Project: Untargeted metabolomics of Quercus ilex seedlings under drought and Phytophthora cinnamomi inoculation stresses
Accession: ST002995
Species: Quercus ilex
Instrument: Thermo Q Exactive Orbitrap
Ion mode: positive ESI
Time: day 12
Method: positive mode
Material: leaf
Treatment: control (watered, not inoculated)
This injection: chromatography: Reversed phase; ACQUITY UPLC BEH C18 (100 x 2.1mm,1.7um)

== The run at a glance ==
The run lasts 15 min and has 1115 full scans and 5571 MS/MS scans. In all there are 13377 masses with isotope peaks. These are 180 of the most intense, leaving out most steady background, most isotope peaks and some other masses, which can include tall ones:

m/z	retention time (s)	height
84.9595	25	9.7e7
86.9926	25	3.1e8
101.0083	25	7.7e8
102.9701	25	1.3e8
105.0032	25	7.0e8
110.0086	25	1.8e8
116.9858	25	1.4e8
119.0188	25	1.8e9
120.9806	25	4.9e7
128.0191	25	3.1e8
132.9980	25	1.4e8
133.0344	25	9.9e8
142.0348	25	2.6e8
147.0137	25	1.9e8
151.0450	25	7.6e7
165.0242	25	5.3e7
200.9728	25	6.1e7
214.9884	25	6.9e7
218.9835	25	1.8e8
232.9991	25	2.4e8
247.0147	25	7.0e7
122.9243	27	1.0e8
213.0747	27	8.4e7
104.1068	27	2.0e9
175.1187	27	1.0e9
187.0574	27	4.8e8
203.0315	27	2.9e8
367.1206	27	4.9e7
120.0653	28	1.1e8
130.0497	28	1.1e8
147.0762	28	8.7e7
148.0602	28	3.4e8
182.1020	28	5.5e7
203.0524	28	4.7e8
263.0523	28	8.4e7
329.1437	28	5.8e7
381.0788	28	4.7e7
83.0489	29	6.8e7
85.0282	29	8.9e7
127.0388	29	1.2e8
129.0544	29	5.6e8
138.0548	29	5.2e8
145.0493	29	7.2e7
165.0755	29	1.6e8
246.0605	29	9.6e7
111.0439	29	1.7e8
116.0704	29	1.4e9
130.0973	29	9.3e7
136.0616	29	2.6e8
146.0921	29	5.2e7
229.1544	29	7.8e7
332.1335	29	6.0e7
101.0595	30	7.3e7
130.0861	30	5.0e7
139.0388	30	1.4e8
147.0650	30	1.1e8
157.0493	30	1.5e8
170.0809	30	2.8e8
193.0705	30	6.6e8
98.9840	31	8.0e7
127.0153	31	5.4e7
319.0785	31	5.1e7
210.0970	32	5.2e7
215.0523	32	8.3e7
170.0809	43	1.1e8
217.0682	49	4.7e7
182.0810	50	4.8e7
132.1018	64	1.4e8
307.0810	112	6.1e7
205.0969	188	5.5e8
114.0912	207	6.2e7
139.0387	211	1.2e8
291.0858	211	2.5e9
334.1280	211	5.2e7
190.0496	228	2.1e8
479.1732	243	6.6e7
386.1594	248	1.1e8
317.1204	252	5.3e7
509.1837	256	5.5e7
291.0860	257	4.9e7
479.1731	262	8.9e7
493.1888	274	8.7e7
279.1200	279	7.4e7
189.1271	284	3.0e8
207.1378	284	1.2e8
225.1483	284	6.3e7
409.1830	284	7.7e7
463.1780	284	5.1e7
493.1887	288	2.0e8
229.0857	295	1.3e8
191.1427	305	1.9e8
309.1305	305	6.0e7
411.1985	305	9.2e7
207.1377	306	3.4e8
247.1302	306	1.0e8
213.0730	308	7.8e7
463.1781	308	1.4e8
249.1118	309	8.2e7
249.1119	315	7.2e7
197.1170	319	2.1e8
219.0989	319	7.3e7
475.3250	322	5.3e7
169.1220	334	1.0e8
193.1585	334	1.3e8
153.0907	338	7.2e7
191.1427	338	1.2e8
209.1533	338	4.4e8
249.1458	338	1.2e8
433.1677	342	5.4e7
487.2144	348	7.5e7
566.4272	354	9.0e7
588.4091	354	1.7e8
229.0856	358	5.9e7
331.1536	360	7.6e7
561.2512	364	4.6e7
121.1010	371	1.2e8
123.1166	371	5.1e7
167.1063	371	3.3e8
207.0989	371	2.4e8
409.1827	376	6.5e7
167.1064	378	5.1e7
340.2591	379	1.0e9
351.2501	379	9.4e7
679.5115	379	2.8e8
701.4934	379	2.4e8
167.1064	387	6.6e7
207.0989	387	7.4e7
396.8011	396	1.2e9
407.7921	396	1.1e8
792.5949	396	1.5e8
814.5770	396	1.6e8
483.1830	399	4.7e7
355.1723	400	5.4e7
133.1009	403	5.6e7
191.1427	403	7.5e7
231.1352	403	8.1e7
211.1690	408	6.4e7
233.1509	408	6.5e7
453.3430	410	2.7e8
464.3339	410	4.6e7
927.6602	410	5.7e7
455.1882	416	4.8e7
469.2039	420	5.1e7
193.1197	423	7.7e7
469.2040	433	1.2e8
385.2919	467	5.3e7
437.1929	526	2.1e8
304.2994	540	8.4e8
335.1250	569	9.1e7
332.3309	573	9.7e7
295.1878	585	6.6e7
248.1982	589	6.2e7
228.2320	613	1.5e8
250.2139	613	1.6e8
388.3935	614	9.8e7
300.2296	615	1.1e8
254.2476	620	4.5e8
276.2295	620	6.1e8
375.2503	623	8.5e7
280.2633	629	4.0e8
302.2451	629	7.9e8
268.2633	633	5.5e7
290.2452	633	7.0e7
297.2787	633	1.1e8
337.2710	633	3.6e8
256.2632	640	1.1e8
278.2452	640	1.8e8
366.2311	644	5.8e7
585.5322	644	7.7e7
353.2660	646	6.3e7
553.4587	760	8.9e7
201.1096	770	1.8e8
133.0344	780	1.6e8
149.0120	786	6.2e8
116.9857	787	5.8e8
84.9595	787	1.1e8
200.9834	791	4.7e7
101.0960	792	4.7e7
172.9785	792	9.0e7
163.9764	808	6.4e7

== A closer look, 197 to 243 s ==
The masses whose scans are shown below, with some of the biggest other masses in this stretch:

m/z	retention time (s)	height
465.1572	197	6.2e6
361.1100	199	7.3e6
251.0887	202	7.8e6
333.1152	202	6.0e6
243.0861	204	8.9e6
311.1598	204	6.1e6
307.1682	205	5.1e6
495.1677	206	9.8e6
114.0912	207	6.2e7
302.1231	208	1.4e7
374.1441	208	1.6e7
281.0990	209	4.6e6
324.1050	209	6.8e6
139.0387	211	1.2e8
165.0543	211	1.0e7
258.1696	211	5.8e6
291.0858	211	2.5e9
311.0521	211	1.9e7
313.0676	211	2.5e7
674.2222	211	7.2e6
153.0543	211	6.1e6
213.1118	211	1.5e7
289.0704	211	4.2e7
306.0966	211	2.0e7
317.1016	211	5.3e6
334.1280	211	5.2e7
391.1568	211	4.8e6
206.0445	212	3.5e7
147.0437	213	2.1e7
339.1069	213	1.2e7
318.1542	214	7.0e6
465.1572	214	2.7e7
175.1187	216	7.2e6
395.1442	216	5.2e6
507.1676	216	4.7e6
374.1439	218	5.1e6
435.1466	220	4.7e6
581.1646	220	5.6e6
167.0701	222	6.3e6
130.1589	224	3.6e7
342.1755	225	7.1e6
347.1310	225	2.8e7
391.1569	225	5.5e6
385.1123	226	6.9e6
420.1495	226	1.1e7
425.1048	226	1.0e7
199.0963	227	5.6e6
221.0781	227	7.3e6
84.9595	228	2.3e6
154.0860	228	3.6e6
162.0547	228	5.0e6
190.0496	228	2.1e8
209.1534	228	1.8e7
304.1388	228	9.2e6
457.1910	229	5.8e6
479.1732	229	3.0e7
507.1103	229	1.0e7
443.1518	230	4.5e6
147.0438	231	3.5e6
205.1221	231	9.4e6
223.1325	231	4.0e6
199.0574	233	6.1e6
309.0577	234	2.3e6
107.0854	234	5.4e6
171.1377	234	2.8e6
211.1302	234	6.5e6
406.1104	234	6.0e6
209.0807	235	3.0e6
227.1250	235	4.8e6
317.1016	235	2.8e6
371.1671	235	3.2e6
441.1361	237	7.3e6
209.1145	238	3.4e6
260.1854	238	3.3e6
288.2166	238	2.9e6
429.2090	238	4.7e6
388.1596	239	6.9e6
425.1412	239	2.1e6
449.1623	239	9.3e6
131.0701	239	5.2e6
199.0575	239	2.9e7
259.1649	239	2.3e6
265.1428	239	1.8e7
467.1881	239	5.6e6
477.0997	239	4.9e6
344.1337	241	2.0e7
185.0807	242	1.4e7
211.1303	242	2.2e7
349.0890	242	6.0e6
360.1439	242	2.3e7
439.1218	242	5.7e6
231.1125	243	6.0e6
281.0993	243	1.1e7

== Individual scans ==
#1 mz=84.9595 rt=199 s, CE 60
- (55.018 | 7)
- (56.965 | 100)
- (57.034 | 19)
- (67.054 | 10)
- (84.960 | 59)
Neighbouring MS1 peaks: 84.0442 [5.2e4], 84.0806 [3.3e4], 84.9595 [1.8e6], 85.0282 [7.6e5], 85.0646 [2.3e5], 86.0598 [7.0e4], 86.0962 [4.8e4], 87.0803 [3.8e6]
Likely inorganic or metal-containing ion. (p = 0.80)

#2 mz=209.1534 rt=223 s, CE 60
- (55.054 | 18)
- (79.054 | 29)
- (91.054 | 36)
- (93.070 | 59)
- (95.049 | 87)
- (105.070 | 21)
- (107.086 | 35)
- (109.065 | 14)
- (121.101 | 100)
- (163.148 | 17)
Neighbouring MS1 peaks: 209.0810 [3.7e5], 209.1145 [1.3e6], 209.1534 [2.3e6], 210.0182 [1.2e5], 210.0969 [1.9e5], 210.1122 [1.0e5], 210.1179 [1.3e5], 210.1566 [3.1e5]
Composition C13H21O2+; not identified further. (p = 1.00).
Assigned peaks: 55.054: C4H7+; 79.054: C6H7+; 91.054: C7H7+; 93.070: C7H9+; 95.049: C6H7O+; 105.070: C8H9+; 107.086: C8H11+; 109.065: C7H9O+; 121.101: C9H13+; 163.148: C12H19+

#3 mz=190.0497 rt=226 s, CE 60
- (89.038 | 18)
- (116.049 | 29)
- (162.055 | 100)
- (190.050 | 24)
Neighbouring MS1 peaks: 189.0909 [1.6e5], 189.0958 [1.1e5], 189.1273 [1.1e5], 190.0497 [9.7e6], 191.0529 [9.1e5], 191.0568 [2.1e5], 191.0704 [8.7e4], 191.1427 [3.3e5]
Level 2: Kynurenic acid | C10H7NO3 | [M+H]+ | O=C(O)c1cc(=O)c2ccccc2[nH]1. (Quinolines and derivatives).
Assigned peaks: 89.038: C7H5+; 116.049: C8H6N+; 162.055: C9H8NO2+; 190.050: C10H8NO3+ (precursor)

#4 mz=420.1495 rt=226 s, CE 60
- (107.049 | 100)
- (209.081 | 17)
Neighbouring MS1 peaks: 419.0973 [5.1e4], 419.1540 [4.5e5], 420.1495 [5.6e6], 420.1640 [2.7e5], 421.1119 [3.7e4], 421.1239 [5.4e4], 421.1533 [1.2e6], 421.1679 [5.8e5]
Likely formula C17H22O11 ([M+NH4]+, ion C17H26NO11+). (p = 0.98). Class: Organooxygen compounds.
Assigned peaks: 107.049: C7H7O+; 209.081: C11H13O4+

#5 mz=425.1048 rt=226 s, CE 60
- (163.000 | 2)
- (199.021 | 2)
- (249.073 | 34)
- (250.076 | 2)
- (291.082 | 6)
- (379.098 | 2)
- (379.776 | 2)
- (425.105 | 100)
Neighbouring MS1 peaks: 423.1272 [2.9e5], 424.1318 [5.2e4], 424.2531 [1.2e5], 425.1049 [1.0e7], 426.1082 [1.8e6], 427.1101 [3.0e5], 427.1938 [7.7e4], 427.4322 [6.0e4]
Appears at about the same time as scan 4, and together they fit one molecule, C17H22O11, as [M+NH4]+ there and [M+Na]+ here. So this ion is probably C17H22NaO11+.
Assigned peaks: 163.000: C6H4NaO4+; 199.021: C6H8NaO6+; 249.073: C11H14NaO5+; 425.105: C17H22NaO11+ (precursor)

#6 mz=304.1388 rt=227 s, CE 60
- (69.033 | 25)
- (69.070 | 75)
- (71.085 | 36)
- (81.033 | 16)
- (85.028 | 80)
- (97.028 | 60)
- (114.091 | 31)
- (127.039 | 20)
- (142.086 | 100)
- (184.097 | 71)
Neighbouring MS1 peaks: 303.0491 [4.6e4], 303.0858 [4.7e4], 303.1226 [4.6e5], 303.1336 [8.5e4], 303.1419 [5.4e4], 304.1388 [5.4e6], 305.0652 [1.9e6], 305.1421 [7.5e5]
Composition C13H22NO7+; not identified further. (p = 0.98).
Assigned peaks: 69.033: C4H5O+; 69.070: C5H9+; 71.085: C5H11+; 81.033: C5H5O+; 85.028: C4H5O2+; 97.028: C5H5O2+; 114.091: C6H12NO+; 127.039: C6H7O3+; 142.086: C7H12NO2+; 184.097: C9H14NO3+

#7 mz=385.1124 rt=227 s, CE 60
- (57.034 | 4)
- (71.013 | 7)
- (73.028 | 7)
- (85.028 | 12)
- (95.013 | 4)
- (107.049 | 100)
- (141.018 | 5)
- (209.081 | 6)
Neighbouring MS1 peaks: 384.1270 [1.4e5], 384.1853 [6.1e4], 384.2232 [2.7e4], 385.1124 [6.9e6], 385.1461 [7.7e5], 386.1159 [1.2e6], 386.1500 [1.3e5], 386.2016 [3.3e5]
Composition C17H21O10+; not identified further. (p = 0.92). Class: Organooxygen compounds.
Assigned peaks: 57.034: C3H5O+; 71.013: C3H3O2+; 73.028: C3H5O2+; 85.028: C4H5O2+; 95.013: C5H3O2+; 107.049: C7H7O+; 141.018: C6H5O4+; 209.081: C11H13O4+

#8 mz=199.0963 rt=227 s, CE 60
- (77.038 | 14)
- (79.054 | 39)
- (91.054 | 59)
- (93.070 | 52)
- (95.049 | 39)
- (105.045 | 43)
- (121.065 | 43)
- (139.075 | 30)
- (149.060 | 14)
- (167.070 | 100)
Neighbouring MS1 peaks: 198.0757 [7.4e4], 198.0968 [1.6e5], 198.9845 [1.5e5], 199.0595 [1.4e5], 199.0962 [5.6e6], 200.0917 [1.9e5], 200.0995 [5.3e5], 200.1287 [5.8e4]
Likely formula C10H14O4 ([M+H]+, ion C10H15O4+). (p = 0.97).
Assigned peaks: 77.038: C6H5+; 79.054: C6H7+; 91.054: C7H7+; 93.070: C7H9+; 95.049: C6H7O+; 121.065: C8H9O+; 139.075: C8H11O2+; 149.060: C9H9O2+; 167.070: C9H11O3+

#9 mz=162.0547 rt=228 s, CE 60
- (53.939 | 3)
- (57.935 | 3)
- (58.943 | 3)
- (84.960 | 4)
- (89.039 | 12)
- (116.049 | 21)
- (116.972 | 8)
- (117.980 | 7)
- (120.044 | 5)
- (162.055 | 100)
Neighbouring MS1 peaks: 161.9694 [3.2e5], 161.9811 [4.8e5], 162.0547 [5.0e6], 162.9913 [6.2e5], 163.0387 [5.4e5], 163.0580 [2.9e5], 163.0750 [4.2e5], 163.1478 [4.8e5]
Appears at about the same time as scan 3, whose fragments include this mass, so it may be a piece formed before the scan. From this scan alone: Composition C9H8NO2+; not identified further. May be an in-source fragment. (p = 1.00).
Assigned peaks: 89.039: C7H5+; 116.049: C8H6N+; 120.044: C7H6NO+; 162.055: C9H8NO2+ (precursor)

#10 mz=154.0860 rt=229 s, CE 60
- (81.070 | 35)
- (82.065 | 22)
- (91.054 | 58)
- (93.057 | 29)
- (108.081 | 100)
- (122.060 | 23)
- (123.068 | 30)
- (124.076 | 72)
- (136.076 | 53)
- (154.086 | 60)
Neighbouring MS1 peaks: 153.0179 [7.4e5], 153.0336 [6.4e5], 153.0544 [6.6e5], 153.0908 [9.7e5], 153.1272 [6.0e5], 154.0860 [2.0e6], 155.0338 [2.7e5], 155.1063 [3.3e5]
Likely formula C8H11NO2 ([M+H]+, ion C8H12NO2+). (p = 0.75).
Assigned peaks: 81.070: C6H9+; 82.065: C5H8N+; 91.054: C7H7+; 93.057: C6H7N+•; 108.081: C7H10N+; 122.060: C7H8NO+; 123.068: C7H9NO+•; 124.076: C7H10NO+; 136.076: C8H10NO+; 154.086: C8H12NO2+ (precursor)

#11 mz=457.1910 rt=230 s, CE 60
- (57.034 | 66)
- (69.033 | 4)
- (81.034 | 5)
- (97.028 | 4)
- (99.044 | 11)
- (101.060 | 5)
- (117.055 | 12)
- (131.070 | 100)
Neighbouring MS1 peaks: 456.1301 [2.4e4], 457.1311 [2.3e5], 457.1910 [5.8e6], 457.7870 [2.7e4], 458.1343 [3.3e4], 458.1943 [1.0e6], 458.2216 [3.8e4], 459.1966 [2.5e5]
Likely formula C18H32O13 ([M+H]+, ion C18H33O13+). (p = 0.80).
Assigned peaks: 57.034: C3H5O+; 69.033: C4H5O+; 81.034: C5H5O+; 97.028: C5H5O2+; 99.044: C5H7O2+; 101.060: C5H9O2+; 117.055: C5H9O3+; 131.070: C6H11O3+

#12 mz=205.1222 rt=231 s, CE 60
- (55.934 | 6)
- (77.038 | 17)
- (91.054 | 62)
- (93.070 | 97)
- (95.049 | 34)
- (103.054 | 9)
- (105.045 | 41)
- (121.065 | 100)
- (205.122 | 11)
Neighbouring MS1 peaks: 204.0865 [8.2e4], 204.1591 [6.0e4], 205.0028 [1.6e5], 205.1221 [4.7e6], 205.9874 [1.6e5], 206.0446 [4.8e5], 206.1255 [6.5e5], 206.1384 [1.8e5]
Composition C13H17O2+; not identified further. (p = 1.00).
Assigned peaks: 77.038: C6H5+; 91.054: C7H7+; 93.070: C7H9+; 95.049: C6H7O+; 103.054: C8H7+; 121.065: C8H9O+; 205.122: C13H17O2+ (precursor)

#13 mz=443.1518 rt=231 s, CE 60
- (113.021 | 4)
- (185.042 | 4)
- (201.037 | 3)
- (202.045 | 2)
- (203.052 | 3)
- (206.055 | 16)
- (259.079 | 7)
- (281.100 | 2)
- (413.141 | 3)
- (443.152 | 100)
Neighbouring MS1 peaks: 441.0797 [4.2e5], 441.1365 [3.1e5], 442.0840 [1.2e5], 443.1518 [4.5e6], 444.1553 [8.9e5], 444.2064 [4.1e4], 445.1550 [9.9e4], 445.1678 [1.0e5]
Likely formula C18H28O11 ([M+Na]+, ion C18H28NaO11+). (p = 0.96).
Assigned peaks: 113.021: C3H6NaO3+; 185.042: C6H10NaO5+; 201.037: C6H10NaO6+; 203.052: C6H12NaO6+; 206.055: C9H11NaO4+•; 259.079: C9H16NaO7+; 281.100: C12H18NaO6+; 413.141: C17H26NaO10+; 443.152: C18H28NaO11+ (precursor)

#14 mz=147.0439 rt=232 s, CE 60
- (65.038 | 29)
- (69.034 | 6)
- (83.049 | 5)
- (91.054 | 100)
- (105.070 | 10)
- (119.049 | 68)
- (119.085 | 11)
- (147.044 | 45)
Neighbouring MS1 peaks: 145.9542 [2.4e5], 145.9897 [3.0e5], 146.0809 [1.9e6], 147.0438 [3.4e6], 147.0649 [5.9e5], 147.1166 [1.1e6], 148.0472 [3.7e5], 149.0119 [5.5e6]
Composition C9H7O2+; not identified further. (p = 1.00).
Assigned peaks: 65.038: C5H5+; 91.054: C7H7+; 119.049: C8H7O+; 147.044: C9H7O2+ (precursor)

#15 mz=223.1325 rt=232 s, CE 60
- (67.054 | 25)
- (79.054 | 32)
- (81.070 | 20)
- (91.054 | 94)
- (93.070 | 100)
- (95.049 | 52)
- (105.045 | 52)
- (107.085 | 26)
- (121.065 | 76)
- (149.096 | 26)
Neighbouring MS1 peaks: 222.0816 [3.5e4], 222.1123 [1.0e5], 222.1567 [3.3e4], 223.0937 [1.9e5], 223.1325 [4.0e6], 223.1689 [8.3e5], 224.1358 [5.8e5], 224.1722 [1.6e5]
Composition C13H19O3+; not identified further. (p = 1.00).
Assigned peaks: 67.054: C5H7+; 79.054: C6H7+; 81.070: C6H9+; 91.054: C7H7+; 93.070: C7H9+; 95.049: C6H7O+; 107.085: C8H11+; 121.065: C8H9O+; 149.096: C10H13O+

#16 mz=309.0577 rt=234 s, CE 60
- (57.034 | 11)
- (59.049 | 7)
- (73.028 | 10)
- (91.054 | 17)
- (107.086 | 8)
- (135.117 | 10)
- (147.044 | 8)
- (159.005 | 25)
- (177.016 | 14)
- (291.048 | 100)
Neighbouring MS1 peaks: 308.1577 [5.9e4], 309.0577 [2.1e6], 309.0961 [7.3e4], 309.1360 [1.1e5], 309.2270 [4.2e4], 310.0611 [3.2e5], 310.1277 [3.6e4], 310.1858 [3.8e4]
[M+Na]+ of C12H14O8; a weak lead is 2,3-dihydroxybenzoic acid, O=C(O)c1cccc(OC2OCC(O)C(O)C2O)c1O or something close to it. (p = 0.55).
Assigned peaks: 57.034: C3H5O+; 59.049: C3H7O+; 73.028: C3H5O2+; 91.054: C7H7+; 107.086: C8H11+; 147.044: C9H7O2+; 159.005: C7H4NaO3+; 177.016: C7H6NaO4+; 291.048: C12H12NaO7+
Structure candidates for C12H14O8 [M+Na]+, most likely first: 2,3-dihydroxybenzoic acid, O=C(O)c1cccc(OC2OCC(O)C(O)C2O)c1O: 0.08; O=C(O)c1c(O)cccc1OC1OCC(O)C(O)C1O (in silico): 0.05; O=C(O)c1ccc(OC2OCC(O)C(O)C2O)cc1O (in silico): 0.04; something else: 0.83

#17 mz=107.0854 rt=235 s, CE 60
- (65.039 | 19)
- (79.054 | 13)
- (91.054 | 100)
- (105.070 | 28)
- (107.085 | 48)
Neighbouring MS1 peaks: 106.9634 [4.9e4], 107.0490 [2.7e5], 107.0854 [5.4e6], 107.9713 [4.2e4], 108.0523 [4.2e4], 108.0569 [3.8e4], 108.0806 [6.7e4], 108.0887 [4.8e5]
Composition C8H11+; not identified further. (p = 1.00).
Assigned peaks: 65.039: C5H5+; 79.054: C6H7+; 91.054: C7H7+; 107.085: C8H11+ (precursor)

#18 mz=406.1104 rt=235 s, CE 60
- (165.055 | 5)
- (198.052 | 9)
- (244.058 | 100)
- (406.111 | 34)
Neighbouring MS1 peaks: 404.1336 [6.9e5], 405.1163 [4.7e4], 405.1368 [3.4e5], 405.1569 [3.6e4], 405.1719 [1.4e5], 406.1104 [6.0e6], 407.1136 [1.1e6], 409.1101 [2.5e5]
Likely formula C17H21NO9 ([M+Na]+, ion C17H21NNaO9+). (p = 0.86).
Assigned peaks: 165.055: C9H9O3+; 198.052: C10H9NNaO2+; 244.058: C11H11NNaO4+; 406.111: C17H21NNaO9+ (precursor)

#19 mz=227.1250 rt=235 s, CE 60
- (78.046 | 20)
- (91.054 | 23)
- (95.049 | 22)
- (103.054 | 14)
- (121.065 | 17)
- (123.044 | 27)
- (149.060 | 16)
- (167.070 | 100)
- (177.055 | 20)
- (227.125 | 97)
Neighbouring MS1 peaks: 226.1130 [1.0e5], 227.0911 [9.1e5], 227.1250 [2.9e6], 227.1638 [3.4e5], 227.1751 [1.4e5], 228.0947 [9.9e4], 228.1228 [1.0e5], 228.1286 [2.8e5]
Ion formula probably C10H20NaO4+. A better scan would help confirm this.

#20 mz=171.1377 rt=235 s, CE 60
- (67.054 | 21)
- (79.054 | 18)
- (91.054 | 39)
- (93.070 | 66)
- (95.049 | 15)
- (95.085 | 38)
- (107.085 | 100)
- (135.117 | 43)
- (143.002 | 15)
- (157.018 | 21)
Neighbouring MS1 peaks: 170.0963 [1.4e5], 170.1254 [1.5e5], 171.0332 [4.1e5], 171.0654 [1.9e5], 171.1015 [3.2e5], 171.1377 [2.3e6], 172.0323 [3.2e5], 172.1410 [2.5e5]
Likely formula C10H18O2 ([M+H]+, ion C10H19O2+). (p = 0.97).
Assigned peaks: 67.054: C5H7+; 79.054: C6H7+; 91.054: C7H7+; 93.070: C7H9+; 95.085: C7H11+; 107.085: C8H11+; 135.117: C10H15+
Structure candidates for C10H18O2 [M+H]+, most likely first: Sobrerol, CC1=CCC(C(C)(C)O)CC1O: 0.05; 2-exo-hydroxy-1,8-cineole, CC1(C)OC2(C)CCC1CC2O: 0.05; something else: 0.90

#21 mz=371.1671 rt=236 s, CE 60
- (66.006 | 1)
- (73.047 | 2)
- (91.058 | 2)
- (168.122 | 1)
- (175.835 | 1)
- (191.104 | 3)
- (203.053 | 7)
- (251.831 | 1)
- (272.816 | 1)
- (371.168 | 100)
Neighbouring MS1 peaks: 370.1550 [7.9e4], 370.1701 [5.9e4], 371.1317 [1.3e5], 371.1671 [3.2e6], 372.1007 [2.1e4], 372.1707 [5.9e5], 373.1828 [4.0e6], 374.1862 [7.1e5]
Precursor loses C6H12O6 to 191.104. Ranked ion formulas (unconfirmed): C16H28NaO8+ 0.11. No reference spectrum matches.

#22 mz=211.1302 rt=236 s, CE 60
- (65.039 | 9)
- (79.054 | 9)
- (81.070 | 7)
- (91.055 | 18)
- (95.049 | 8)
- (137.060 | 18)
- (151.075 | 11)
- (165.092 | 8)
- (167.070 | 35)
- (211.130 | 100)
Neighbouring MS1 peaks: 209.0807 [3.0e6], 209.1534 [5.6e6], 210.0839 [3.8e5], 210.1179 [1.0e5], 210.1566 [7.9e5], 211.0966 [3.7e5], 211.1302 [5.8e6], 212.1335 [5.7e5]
By mass alone: 151.075 C9H11O2+. No formula scored well. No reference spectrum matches.

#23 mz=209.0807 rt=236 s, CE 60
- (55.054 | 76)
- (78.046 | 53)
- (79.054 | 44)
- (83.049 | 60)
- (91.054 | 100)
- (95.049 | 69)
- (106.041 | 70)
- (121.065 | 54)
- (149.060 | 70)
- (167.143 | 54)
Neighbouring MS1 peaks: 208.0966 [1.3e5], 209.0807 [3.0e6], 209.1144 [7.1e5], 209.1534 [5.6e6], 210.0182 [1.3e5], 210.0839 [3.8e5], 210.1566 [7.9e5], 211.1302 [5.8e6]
Composition C11H13O4+; not identified further. (p = 1.00).
Assigned peaks: 55.054: C4H7+; 78.046: C6H6+•; 79.054: C6H7+; 83.049: C5H7O+; 91.054: C7H7+; 95.049: C6H7O+; 106.041: C7H6O+•; 121.065: C8H9O+; 149.060: C9H9O2+

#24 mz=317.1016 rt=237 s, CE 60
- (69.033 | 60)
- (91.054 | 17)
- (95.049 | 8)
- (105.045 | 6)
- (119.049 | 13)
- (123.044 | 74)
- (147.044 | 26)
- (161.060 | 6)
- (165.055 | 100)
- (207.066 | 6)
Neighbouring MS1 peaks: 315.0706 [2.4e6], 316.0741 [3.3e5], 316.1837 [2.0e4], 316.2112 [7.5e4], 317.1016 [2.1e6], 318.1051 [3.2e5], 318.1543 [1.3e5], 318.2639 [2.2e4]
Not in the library, but it fragments like epicatechin (Oc1cc(O)c2c(c1)OC(c1ccc(O)c(O)c1)C(O)C2) offset by +26.0157 = +C2H2. So [M+H]+ of C17H16O6. The scaffold is a hypothesis.
Assigned peaks: 69.033: C4H5O+; 91.054: C7H7+; 95.049: C6H7O+; 119.049: C8H7O+; 123.044: C7H7O2+; 147.044: C9H7O2+; 161.060: C10H9O2+; 165.055: C9H9O3+

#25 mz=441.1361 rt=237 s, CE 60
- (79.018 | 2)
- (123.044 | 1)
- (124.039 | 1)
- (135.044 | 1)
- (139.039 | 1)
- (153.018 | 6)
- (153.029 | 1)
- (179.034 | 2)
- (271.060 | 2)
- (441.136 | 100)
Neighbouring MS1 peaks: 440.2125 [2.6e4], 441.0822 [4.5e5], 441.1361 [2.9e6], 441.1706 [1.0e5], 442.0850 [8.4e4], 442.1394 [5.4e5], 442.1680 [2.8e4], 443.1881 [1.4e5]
Ranked ion formulas (unconfirmed): C16H21N6O9+ 0.76. The first would be C16H20N6O9 as [M+H]+. Under C16H21N6O9+: assigned ions: 179.034 C9H7O4+, 153.029 C6H5N2O3+, 153.018 C7H5O4+, 139.039 C7H7O3+, 135.044 C8H7O2+, 124.039 C6H6NO2+, 123.044 C7H7O2+, 79.018 C5H3O+. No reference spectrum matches.

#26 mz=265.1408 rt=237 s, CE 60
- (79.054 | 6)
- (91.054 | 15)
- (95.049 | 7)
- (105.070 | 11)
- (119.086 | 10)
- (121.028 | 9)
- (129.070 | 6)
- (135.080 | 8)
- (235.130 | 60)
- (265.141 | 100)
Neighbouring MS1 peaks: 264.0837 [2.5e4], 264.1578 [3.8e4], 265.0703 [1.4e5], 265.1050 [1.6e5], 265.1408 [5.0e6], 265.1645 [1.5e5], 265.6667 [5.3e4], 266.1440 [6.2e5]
Likely formula C13H22O4 ([M+Na]+, ion C13H22NaO4+). This ion alone may not settle the call. (p = 0.91).
Assigned peaks: 79.054: C6H7+; 91.054: C7H7+; 95.049: C6H7O+; 105.070: C8H9+; 119.086: C9H11+; 121.028: C7H5O2+; 129.070: C10H9+; 135.080: C9H11O+; 235.130: C12H20NaO3+; 265.141: C13H22NaO4+ (precursor)

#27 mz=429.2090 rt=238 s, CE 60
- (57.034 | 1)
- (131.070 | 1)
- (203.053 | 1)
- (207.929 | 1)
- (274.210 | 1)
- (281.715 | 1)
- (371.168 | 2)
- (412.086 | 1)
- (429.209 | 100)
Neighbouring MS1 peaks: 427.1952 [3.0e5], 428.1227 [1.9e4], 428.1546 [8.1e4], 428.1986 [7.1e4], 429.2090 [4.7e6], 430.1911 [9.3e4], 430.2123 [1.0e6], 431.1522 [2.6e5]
Ion formula probably C19H34NaO9+. A better scan would help confirm this. (p = 0.76).
Assigned peaks: 57.034: C3H5O+; 131.070: C6H11O3+; 203.053: C6H12NaO6+; 371.168: C16H28NaO8+; 429.209: C19H34NaO9+ (precursor)

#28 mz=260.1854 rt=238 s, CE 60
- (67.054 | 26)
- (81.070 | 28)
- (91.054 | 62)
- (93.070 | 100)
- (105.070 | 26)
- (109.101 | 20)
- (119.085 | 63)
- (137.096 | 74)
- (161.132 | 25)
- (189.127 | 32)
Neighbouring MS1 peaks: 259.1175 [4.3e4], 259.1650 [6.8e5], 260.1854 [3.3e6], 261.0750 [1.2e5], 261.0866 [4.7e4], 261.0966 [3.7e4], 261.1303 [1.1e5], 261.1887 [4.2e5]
Composition C13H26NO4+; not identified further. (p = 1.00).
Assigned peaks: 67.054: C5H7+; 81.070: C6H9+; 91.054: C7H7+; 93.070: C7H9+; 105.070: C8H9+; 109.101: C8H13+; 119.085: C9H11+; 137.096: C9H13O+; 161.132: C12H17+; 189.127: C13H17O+

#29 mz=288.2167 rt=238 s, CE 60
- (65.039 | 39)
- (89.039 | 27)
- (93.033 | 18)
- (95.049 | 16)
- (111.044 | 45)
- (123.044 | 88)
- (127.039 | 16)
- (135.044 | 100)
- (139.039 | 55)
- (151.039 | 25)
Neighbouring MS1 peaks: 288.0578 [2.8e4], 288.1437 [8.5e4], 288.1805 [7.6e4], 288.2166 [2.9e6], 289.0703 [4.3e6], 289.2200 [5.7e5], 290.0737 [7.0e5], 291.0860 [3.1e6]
By mass alone: 65.039 C5H5+. No formula scored well. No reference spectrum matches.

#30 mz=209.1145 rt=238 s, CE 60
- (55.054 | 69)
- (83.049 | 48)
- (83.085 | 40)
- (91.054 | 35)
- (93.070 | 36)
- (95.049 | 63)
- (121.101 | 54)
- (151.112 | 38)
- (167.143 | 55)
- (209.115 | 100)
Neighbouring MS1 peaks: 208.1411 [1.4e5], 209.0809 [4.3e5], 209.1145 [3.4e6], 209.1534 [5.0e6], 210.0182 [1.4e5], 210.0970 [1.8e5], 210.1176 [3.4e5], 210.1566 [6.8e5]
Likely formula C10H18O3 ([M+Na]+, ion C10H18NaO3+). (p = 0.71) The spectrum may be mixed.
Assigned peaks: 55.054: C4H7+; 83.049: C5H7O+; 83.085: C6H11+; 91.054: C7H7+; 93.070: C7H9+; 95.049: C6H7O+; 121.101: C9H13+; 151.112: C10H15O+; 209.115: C10H18NaO3+ (precursor)
Structure candidates for C10H18O3 [M+Na]+, most likely first: Epomediol, CC1(C)OC2(C)C(O)CC1CC2O: 0.12; something else: 0.88

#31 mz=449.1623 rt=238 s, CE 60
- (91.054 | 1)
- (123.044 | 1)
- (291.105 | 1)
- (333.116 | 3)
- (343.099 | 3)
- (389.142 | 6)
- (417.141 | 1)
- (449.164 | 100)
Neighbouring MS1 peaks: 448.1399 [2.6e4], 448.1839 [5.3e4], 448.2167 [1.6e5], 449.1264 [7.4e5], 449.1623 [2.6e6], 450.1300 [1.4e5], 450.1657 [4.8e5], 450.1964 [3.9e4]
Composition C17H30NaO12+; not identified further. (p = 0.93).
Assigned peaks: 91.054: C7H7+; 123.044: C7H7O2+; 291.105: C10H20NaO8+; 343.099: C13H20NaO9+; 389.142: C15H26NaO10+; 449.164: C17H30NaO12+ (precursor)

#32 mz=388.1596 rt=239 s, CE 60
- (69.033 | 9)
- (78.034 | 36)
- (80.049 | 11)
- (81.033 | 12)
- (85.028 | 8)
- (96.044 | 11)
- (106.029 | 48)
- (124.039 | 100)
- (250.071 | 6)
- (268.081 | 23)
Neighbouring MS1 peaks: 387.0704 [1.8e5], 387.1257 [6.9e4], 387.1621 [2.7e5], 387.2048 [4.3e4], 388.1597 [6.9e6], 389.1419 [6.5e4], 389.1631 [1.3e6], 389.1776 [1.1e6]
Composition C17H26NO9+; not identified further. (p = 0.99).
Assigned peaks: 69.033: C4H5O+; 78.034: C5H4N+; 80.049: C5H6N+; 81.033: C5H5O+; 85.028: C4H5O2+; 96.044: C5H6NO+; 106.029: C6H4NO+; 124.039: C6H6NO2+; 268.081: C12H14NO6+

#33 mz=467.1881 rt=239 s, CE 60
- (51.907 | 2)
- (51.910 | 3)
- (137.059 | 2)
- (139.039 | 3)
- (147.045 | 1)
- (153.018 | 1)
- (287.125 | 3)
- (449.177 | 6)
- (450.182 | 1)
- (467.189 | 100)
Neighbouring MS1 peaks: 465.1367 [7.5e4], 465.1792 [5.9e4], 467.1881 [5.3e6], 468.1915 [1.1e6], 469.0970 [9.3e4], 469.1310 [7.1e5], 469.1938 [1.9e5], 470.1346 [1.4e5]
Likely formula C21H32O10 ([M+Na]+, ion C21H32NaO10+). (p = 0.96).
Assigned peaks: 137.059: C8H9O2+; 139.039: C7H7O3+; 153.018: C7H5O4+; 287.125: C15H20NaO4+; 449.177: C21H30NaO9+; 467.189: C21H32NaO10+ (precursor)

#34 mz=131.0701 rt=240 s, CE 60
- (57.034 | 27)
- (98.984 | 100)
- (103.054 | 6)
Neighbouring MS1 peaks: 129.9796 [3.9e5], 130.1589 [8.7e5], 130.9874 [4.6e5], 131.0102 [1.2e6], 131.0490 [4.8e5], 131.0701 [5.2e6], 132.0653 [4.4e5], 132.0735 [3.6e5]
Likely formula C6H10O3 ([M+H]+, ion C6H11O3+). Much of the strong signal is not assigned to this ion.

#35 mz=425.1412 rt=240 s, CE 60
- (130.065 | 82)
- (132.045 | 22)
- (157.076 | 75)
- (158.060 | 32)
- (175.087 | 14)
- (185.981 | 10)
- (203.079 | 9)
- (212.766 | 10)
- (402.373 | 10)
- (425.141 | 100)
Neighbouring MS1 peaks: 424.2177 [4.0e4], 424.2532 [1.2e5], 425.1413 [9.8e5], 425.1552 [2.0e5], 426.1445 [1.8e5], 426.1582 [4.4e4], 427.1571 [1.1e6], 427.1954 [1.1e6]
Ion formula probably C18H26NaO10+. This ion alone may not settle the call. Much of the strong signal is not assigned to this ion.

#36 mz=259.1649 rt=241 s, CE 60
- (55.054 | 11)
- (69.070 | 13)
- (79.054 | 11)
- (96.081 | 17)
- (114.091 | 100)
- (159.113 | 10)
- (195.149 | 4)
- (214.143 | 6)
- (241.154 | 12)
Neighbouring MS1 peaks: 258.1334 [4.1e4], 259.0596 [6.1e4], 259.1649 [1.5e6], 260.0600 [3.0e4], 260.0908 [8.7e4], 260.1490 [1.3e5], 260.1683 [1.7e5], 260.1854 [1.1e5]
Likely formula C12H22N2O4 ([M+H]+, ion C12H23N2O4+). (p = 0.86).
Assigned peaks: 55.054: C4H7+; 69.070: C5H9+; 79.054: C6H7+; 96.081: C6H10N+; 114.091: C6H12NO+; 159.113: C7H15N2O2+; 195.149: C11H19N2O+; 214.143: C11H20NO3+; 241.154: C12H21N2O3+

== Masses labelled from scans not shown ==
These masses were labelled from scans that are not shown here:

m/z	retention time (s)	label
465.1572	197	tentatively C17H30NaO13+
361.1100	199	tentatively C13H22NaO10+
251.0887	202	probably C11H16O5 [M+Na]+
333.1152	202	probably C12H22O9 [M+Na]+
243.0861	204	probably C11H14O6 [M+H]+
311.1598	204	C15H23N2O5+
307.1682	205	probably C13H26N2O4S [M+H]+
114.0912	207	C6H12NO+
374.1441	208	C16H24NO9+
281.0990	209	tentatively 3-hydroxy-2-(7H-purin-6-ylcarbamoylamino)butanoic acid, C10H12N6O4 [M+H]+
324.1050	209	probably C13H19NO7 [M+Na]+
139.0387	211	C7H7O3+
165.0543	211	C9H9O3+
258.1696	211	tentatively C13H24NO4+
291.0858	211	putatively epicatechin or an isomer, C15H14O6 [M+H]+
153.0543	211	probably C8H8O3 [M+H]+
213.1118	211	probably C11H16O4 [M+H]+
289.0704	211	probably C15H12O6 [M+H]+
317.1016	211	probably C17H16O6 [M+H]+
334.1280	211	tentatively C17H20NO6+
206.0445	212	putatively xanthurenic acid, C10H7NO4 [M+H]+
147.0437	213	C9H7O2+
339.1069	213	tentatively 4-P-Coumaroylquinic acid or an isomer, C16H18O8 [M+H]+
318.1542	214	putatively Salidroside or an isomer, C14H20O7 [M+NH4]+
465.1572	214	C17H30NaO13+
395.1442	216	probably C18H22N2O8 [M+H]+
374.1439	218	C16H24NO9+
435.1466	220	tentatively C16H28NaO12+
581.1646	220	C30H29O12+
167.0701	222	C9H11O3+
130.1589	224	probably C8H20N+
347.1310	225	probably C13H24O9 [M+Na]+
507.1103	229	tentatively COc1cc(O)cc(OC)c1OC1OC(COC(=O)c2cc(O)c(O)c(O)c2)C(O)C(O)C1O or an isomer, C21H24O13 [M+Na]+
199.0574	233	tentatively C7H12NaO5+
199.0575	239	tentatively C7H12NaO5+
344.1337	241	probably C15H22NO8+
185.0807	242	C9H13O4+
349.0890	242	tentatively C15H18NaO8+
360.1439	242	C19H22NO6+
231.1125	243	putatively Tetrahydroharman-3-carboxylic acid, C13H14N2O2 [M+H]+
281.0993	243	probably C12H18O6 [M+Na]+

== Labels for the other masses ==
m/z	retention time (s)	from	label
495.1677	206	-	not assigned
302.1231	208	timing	probably [M+H]+ of the molecule that gives 324.1050 (C13H19NO7)
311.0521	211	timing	probably [M+Na]+ of the molecule that gives 289.0704 (C15H12O6)
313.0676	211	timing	probably [M+Na]+ of the molecule that gives 291.0858 (putatively epicatechin or an isomer)
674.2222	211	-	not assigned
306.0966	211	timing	probably [M+NH4]+ of the molecule that gives 289.0704 (C15H12O6)
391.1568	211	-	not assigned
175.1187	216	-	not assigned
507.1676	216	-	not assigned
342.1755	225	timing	probably [M+NH4]+ of the molecule that gives 347.1310 (C13H24O9)
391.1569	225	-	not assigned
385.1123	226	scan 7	C17H21O10+
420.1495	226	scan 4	probably C17H22O11 [M+NH4]+
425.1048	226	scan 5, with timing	probably [M+Na]+ of the molecule that gives 420.1495 (C17H22O11)
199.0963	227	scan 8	probably C10H14O4 [M+H]+
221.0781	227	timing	probably [M+Na]+ of the molecule that gives 199.0963 (C10H14O4)
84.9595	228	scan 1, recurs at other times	probably an inorganic or metal-containing ion (perhaps background, or a peak's tail)
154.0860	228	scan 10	probably C8H11NO2 [M+H]+
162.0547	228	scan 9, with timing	C9H8NO2+, probably an in-source fragment of the molecule that gives 190.0496 (putatively Kynurenic acid)
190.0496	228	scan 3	putatively Kynurenic acid, C10H7NO3 [M+H]+
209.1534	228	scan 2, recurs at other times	C13H21O2+ (perhaps background, or a peak's tail)
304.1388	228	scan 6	C13H22NO7+
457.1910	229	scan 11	probably C18H32O13 [M+H]+
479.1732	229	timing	probably [M+Na]+ of the molecule that gives 457.1910 (C18H32O13)
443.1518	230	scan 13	probably C18H28O11 [M+Na]+
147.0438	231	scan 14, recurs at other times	C9H7O2+ (perhaps background, or a peak's tail)
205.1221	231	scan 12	C13H17O2+
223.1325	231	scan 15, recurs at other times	C13H19O3+ (perhaps background, or a peak's tail)
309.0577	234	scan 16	tentatively 2,3-dihydroxybenzoic acid or an isomer, C12H14O8 [M+Na]+
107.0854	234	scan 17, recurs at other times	C8H11+ (perhaps background, or a peak's tail)
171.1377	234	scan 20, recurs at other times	probably C10H18O2 [M+H]+ (perhaps background, or a peak's tail)
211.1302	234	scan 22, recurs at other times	not assigned (perhaps background, or a peak's tail)
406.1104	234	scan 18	probably C17H21NO9 [M+Na]+
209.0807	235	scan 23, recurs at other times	C11H13O4+ (perhaps background, or a peak's tail)
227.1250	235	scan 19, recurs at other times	tentatively C10H20NaO4+ (perhaps background, or a peak's tail)
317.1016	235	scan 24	probably C17H16O6 [M+H]+
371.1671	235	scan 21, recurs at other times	not assigned (perhaps background, or a peak's tail)
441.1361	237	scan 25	not assigned
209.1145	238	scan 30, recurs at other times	probably C10H18O3 [M+Na]+ (the spectrum may be mixed) (perhaps background, or a peak's tail)
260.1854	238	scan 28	C13H26NO4+
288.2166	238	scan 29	not assigned
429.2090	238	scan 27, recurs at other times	tentatively C19H34NaO9+ (perhaps background, or a peak's tail)
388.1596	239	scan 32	C17H26NO9+
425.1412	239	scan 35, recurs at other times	tentatively C18H26NaO10+ (the spectrum may be mixed) (perhaps background, or a peak's tail)
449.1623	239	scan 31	C17H30NaO12+
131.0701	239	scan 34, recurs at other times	probably C6H10O3 [M+H]+ (the spectrum may be mixed) (perhaps background, or a peak's tail)
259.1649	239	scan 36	probably C12H22N2O4 [M+H]+
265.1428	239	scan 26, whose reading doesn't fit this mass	not assigned
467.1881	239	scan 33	probably C21H32O10 [M+Na]+
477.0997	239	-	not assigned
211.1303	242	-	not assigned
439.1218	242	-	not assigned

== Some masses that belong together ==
- At 209 s, 2 masses probably come from one molecule, C13H19NO7: 324.1050 [M+Na]+ and 302.1231 [M+H]+.
- At 211 s, 2 masses probably come from one molecule, putatively epicatechin or an isomer (C15H14O6): 291.0858 [M+H]+ and 313.0676 [M+Na]+.
- At 211 s, 3 masses probably come from one molecule, C15H12O6: 289.0704 [M+H]+, 311.0521 [M+Na]+ and 306.0966 [M+NH4]+.
- At 225 s, 2 masses probably come from one molecule, C13H24O9: 347.1310 [M+Na]+ and 342.1755 [M+NH4]+.
- At 226 s, 2 masses probably come from one molecule, C17H22O11: 420.1495 [M+NH4]+ and 425.1048 [M+Na]+.
- At 227 s, 2 masses probably come from one molecule, C10H14O4: 199.0963 [M+H]+ and 221.0781 [M+Na]+.
- At 228 s, 2 masses probably come from one molecule, putatively Kynurenic acid (C10H7NO3): 190.0496 [M+H]+ and 162.0547 fragment.
- At 229 s, 2 masses probably come from one molecule, C18H32O13: 457.1910 [M+H]+ and 479.1732 [M+Na]+.